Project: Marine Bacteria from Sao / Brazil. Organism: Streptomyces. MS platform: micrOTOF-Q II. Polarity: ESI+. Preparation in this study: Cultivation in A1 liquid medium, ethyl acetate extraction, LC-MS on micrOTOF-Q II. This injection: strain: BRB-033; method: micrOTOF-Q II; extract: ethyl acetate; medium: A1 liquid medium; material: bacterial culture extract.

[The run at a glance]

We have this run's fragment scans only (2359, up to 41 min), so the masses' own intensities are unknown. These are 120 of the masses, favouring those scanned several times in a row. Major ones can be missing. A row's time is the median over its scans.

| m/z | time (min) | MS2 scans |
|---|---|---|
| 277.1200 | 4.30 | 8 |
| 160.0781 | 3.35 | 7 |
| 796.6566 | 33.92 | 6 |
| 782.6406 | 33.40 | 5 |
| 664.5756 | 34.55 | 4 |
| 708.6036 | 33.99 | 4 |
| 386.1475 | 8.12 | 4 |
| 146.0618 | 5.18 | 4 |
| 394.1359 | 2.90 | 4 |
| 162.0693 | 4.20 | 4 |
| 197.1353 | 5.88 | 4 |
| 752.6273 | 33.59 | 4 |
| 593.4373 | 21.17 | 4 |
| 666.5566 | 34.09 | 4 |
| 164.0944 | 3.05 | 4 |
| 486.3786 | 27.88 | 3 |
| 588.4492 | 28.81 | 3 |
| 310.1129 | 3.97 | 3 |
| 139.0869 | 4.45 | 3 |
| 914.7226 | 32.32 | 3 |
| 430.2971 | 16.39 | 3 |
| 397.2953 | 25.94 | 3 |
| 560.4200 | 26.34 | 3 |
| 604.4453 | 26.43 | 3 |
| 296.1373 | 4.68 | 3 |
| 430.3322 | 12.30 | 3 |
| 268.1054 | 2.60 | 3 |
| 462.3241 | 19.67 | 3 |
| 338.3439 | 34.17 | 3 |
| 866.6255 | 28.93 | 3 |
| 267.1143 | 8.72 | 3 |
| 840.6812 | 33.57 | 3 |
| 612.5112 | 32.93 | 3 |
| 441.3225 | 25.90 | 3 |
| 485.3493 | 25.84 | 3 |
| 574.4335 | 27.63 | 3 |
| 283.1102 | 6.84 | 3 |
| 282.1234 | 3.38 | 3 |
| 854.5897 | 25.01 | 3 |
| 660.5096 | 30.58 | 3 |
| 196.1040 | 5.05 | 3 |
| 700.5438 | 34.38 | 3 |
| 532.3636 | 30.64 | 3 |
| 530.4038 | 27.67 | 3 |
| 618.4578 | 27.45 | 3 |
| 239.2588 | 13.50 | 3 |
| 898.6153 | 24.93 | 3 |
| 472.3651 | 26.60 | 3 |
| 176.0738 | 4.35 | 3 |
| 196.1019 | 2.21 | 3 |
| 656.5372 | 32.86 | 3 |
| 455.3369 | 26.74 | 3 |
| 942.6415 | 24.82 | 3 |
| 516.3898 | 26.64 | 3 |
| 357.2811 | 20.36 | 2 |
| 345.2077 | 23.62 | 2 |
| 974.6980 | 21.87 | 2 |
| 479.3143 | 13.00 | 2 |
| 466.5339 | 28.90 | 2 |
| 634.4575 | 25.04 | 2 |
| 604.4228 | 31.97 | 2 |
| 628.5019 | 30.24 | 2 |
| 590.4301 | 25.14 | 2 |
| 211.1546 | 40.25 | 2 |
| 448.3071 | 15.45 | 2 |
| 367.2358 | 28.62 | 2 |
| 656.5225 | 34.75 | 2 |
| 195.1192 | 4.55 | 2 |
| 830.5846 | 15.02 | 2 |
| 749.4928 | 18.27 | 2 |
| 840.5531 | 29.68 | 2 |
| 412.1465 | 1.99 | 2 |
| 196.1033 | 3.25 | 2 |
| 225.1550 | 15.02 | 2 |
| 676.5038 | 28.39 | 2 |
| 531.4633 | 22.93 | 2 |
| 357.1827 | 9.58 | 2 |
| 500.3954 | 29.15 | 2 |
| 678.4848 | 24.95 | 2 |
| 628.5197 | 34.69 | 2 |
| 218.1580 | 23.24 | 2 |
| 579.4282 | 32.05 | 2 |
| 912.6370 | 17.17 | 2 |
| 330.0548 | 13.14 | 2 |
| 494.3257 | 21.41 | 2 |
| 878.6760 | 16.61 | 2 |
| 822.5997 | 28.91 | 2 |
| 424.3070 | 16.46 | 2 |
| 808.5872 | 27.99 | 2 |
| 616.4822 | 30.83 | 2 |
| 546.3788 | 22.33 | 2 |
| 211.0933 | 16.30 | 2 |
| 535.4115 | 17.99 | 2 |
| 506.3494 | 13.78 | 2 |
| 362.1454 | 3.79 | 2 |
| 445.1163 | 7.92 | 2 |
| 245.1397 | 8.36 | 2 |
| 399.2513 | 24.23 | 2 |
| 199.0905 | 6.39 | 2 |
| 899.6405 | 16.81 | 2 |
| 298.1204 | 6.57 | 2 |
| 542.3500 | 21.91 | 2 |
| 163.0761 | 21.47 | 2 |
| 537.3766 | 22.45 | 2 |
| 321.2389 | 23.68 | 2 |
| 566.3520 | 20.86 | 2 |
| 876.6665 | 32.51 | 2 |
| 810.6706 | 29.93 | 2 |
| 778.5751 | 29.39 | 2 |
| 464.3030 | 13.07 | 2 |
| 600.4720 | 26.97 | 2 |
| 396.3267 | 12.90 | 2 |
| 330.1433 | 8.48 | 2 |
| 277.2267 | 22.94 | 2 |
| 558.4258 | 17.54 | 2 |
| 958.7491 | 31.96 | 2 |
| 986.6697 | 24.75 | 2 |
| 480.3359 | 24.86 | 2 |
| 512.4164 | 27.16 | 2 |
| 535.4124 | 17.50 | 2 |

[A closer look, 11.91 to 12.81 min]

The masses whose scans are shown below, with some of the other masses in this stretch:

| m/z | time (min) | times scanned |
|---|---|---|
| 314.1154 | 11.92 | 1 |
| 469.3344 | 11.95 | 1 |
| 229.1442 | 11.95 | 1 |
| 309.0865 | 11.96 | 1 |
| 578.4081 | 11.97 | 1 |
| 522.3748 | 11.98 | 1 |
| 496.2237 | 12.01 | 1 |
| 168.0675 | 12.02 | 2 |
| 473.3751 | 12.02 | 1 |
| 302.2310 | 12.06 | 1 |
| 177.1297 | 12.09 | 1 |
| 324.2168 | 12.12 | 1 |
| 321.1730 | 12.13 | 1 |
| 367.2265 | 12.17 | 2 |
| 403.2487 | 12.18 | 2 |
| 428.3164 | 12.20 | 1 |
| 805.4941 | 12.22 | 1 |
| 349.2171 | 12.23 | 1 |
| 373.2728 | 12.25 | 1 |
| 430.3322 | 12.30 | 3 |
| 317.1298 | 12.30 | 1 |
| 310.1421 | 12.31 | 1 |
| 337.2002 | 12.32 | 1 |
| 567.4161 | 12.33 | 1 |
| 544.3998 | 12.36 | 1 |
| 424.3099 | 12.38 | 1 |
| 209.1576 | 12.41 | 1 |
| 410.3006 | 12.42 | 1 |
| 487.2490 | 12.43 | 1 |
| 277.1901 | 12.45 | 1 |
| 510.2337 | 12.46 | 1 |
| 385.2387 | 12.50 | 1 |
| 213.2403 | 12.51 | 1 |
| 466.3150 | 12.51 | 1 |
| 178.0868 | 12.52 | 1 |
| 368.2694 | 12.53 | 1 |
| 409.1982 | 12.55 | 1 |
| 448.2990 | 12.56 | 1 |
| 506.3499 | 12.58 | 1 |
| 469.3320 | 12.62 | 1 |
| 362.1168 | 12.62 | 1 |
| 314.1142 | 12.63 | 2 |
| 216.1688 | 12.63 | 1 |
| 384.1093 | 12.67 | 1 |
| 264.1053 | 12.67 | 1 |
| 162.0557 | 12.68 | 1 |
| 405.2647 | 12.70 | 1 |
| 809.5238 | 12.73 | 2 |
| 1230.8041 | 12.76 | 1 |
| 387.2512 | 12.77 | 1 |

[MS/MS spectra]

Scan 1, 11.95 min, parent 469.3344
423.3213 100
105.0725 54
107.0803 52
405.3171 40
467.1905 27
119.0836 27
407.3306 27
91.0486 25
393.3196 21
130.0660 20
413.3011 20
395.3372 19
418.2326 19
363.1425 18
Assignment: Tentative composition C30H45O4+. Some main peaks are unassigned, so the spectrum may be mixed.

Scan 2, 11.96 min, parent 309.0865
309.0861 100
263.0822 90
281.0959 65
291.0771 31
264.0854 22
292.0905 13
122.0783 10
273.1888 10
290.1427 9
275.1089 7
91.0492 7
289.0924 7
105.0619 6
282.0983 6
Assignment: Tentative composition C17H13N2O4+.

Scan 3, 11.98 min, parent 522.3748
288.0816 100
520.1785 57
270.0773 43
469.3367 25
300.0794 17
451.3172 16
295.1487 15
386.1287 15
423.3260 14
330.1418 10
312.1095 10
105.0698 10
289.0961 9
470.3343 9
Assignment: By mass alone: 105.0698 C8H9+. No confident formula. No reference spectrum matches.

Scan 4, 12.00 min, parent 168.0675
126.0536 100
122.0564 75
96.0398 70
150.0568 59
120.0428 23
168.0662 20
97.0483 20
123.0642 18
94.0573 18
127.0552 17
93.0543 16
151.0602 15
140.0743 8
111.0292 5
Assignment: Tentative composition C8H10NO3+. Some main peaks are unassigned, so the spectrum may be mixed.

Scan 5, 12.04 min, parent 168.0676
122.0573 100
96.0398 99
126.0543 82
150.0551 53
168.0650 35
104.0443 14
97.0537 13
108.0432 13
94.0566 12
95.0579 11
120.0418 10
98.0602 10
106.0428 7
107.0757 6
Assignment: Tentative composition C8H10NO3+. Some main peaks are unassigned, so the spectrum may be mixed.

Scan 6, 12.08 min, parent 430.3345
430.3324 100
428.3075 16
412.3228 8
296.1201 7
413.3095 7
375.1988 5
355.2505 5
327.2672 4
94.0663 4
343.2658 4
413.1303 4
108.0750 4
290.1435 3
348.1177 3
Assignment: Neutral losses: H2O to 412.3228. By mass alone: 94.0663 C6H8N+. No confident formula. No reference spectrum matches.

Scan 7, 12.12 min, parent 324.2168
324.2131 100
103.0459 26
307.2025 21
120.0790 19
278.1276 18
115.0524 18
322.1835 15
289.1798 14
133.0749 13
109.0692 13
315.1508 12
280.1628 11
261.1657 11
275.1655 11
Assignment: No confident formula. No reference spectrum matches.

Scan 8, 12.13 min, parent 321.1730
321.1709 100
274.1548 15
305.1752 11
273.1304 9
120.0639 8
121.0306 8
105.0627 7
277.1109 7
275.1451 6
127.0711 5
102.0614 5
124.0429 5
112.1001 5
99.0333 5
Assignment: Tentative composition C18H25O5+. The call may need more than this one scan.

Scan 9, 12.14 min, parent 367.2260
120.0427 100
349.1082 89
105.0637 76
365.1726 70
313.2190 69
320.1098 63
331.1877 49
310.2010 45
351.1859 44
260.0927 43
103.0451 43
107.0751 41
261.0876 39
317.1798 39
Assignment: By mass alone: 105.0637 C3H9N2O2+. No confident formula. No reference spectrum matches.

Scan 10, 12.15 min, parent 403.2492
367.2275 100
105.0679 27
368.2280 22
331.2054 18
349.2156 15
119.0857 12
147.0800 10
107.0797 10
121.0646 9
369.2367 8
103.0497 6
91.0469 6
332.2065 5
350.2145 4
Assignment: C24H35O5+; most likely C24H34O5 as [M+H]+. No structure assigned. Likely class: Steroids and steroid derivatives.
Peak formulas, by exact mass:
  105.0679: C8H9+
  119.0857: C9H11+
  121.0646: C8H9O+
  147.0800: C10H11O+
  331.2054: C24H27O+
  349.2156: C24H29O2+
  367.2275: C24H31O3+

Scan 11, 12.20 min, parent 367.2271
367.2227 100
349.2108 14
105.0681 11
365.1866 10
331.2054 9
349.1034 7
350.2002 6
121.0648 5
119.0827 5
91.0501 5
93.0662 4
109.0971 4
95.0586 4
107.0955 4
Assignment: Composition C24H31O3+; not identified further. May be an in-source fragment.

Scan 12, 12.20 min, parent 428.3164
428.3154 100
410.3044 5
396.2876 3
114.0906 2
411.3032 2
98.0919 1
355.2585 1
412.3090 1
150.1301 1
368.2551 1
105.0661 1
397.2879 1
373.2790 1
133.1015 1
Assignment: Tentative composition C27H42NO3+.
Peak formulas, by exact mass:
  114.0906: C6H12NO+
  133.1015: C10H13+
  355.2585: C24H35O2+
  368.2551: C24H34NO2+
  396.2876: C26H38NO2+
  410.3044: C27H40NO2+
  428.3154: C27H42NO3+ (precursor)
Chance of each structure for C27H41NO3 [M+H]+:
  Sipeimone, CC1CCC2N(C1)CC1C3CC4C(CC(=O)C5CC(=O)CCC54C)C3CCC1C2(C)O 13%
  CC1CCC2C(C)C3CCC4(O)C(CC5C4CC(=O)C4CC(=O)CCC45C)C3CN2C1 6%
  none of these 81%

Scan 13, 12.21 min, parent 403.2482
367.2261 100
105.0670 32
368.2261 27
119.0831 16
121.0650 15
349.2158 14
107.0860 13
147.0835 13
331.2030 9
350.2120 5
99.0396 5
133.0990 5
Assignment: C24H35O5+; most likely C24H34O5 as [M+H]+. No structure assigned. Likely class: Steroids and steroid derivatives.
Peak formulas, by exact mass:
  107.0860: C8H11+
  119.0831: C9H11+
  121.0650: C8H9O+
  133.0990: C10H13+
  331.2030: C24H27O+
  349.2158: C24H29O2+
  367.2261: C24H31O3+
Chance of each structure for C24H34O5 [M+H]+:
  CC(CCC(=O)O)C1CCC2C3CC(=O)C4CC(=O)CCC4(C)C3CC(=O)C12C 10%
  CC(CCC(=O)O)C1CCC2C3CCC4=C(O)C(=O)CCC4(C)C3CC(=O)C12C 8%
  none of these 82%

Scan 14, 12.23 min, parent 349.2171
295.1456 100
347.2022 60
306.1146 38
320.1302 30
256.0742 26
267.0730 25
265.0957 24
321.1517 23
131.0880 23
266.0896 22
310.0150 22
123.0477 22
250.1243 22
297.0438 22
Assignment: Tentative composition C24H29O2+. May be an in-source fragment. Some main peaks are unassigned, so the spectrum may be mixed.

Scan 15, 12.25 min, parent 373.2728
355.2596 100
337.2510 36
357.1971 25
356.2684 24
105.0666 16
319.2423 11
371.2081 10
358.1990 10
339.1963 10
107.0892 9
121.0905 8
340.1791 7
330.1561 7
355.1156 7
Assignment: Tentative composition C24H37O3+.
Peak formulas, by exact mass:
  319.2423: C24H31+
  337.2510: C24H33O+
  355.2596: C24H35O2+

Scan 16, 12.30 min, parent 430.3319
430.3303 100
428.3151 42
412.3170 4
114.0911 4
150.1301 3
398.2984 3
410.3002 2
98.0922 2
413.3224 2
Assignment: Tentative composition C27H44NO3+. This scan alone may not settle the call.

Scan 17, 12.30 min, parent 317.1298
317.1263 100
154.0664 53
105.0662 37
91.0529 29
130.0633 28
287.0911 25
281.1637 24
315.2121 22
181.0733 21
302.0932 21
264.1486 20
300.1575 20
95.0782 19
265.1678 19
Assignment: Tentative formulas, best first: C17H18FN2O3+ 0.09. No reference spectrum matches.

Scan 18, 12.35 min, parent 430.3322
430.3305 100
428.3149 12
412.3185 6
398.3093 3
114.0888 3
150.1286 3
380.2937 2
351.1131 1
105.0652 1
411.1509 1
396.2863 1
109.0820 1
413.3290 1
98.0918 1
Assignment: Tentative composition C27H44NO3+.

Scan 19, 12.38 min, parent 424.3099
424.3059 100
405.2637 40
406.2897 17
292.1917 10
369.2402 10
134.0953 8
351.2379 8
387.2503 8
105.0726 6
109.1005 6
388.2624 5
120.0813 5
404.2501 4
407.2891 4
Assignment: Tentative formulas, best first: C24H42NO5+ 0.09. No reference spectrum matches.

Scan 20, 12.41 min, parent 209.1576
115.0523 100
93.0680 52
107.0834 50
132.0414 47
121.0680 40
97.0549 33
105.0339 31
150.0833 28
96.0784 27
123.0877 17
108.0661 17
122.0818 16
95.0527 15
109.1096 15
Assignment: Neutral losses: C3H9N to 150.0833. No confident formula. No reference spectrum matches.

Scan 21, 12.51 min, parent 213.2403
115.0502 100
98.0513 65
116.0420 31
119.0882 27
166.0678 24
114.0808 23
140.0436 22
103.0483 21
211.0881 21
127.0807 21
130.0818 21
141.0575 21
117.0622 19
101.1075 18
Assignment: No confident formula. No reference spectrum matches.

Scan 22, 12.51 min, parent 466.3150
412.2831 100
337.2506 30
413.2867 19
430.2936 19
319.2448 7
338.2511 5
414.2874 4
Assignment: [M+H]+ of C26H43NO6: glycocholic acid, CC(CCC(=O)NCC(=O)O)C1CCC2C3C(O)CC4CC(O)CCC4(C)C3CC(O)C12C, or an isomer much like it. Likely class: Steroids and steroid derivatives.
Peak formulas, by exact mass:
  319.2448: C17H35O5+
  337.2506: C24H33O+
  412.2831: C26H38NO3+
  430.2936: C26H40NO4+
Chance of each structure for C26H43NO6 [M+H]+:
  glycocholic acid, CC(CCC(=O)NCC(=O)O)C1CCC2C3C(O)CC4CC(O)CCC4(C)C3CC(O)C12C 28%
  CC(CCC(=O)NCC(=O)O)C1CCC2C3(O)CCC4CC(O)CCC4(C)C3CC(O)C12C 12%
  none of these 60%

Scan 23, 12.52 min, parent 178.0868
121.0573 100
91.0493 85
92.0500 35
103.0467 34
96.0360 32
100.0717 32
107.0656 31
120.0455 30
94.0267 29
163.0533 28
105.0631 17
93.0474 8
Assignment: C10H12NO2+; most likely C10H11NO2 as [M+H]+. No structure assigned. Some main peaks are unassigned, so the spectrum may be mixed.

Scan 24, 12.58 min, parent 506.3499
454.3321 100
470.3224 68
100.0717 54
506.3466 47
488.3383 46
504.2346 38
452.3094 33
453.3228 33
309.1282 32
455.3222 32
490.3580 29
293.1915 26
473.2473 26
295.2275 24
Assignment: Neutral losses: H2O to 488.3383, 2 H2O to 470.3224. No confident formula. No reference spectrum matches.

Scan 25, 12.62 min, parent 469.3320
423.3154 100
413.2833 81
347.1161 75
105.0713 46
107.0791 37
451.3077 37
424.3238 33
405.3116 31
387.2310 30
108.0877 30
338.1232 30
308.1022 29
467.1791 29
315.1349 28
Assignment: Neutral losses: CH2O2 + H2O to 405.3116. By mass alone: 107.0791 C3H11N2O2+. No confident formula. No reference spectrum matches.

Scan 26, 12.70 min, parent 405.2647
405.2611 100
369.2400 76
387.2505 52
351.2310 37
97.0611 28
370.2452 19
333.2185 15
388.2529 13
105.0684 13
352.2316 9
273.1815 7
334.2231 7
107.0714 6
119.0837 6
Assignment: Composition C24H37O5+; not identified further. Likely class: Steroids and steroid derivatives. May be an in-source fragment.
Peak formulas, by exact mass:
  105.0684: C8H9+
  107.0714: C4H11O3+
  119.0837: C9H11+
  273.1815: C18H25O2+
  333.2185: C24H29O+
  351.2310: C24H31O2+
  369.2400: C24H33O3+
  387.2505: C24H35O4+
  405.2611: C24H37O5+ (precursor)

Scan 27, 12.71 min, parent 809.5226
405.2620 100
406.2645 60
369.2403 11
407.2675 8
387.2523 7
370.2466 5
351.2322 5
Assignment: Composition C48H73O10+; not identified further.
Peak formulas, by exact mass:
  369.2403: C24H33O3+
  387.2523: C24H35O4+
  405.2620: C24H37O5+

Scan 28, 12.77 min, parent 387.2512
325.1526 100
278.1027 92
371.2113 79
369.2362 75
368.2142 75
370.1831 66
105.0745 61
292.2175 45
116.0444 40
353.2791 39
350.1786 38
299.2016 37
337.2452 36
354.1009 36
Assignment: Neutral losses: H2O to 369.2362. No confident formula. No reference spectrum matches.

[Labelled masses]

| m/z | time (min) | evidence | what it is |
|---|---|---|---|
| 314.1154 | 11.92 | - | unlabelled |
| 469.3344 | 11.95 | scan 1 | tentatively C30H45O4+ (the spectrum may be mixed) |
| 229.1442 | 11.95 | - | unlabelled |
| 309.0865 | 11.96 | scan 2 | tentatively C17H13N2O4+ |
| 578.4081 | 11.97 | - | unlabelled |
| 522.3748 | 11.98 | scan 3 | unlabelled |
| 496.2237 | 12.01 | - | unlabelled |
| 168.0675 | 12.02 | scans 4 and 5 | tentatively C8H10NO3+ (the spectrum may be mixed) |
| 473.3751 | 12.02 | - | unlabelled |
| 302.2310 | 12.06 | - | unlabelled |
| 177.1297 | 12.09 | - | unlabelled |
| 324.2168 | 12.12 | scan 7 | unlabelled |
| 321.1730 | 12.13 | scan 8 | tentatively C18H25O5+ |
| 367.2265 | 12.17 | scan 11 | probably C24H31O3+ |
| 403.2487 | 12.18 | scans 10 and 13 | probably C24H34O5 [M+H]+ |
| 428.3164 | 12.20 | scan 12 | tentatively C27H42NO3+ |
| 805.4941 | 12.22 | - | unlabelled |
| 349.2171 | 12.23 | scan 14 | tentatively C24H29O2+ (the spectrum may be mixed) |
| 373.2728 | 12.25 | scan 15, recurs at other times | tentatively C24H37O3+ (perhaps background, or a peak's tail) |
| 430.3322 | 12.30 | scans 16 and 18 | tentatively C27H44NO3+ |
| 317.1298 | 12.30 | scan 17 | unlabelled |
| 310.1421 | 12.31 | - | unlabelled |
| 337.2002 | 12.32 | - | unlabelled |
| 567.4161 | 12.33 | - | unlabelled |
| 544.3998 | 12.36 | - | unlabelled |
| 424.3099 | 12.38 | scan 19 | unlabelled |
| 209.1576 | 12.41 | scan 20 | unlabelled |
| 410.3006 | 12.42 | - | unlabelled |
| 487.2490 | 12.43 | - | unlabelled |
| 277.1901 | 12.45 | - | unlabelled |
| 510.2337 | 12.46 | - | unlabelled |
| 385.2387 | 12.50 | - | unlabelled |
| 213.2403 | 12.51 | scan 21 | unlabelled |
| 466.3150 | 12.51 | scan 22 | glycocholic acid or an isomer, C26H43NO6 [M+H]+ |
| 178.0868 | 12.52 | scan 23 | probably C10H11NO2 [M+H]+ (the spectrum may be mixed) |
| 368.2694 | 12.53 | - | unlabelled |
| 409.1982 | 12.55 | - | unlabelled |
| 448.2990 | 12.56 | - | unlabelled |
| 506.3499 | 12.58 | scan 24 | unlabelled |
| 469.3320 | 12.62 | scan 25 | unlabelled |
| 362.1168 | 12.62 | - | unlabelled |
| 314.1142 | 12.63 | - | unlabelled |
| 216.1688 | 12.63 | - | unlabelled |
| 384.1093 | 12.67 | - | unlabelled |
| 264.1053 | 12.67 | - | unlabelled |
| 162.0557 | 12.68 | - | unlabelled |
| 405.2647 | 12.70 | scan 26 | C24H37O5+ |
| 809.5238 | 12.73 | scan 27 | C48H73O10+ |
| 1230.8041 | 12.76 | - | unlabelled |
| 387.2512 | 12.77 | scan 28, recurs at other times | unlabelled (perhaps background, or a peak's tail) |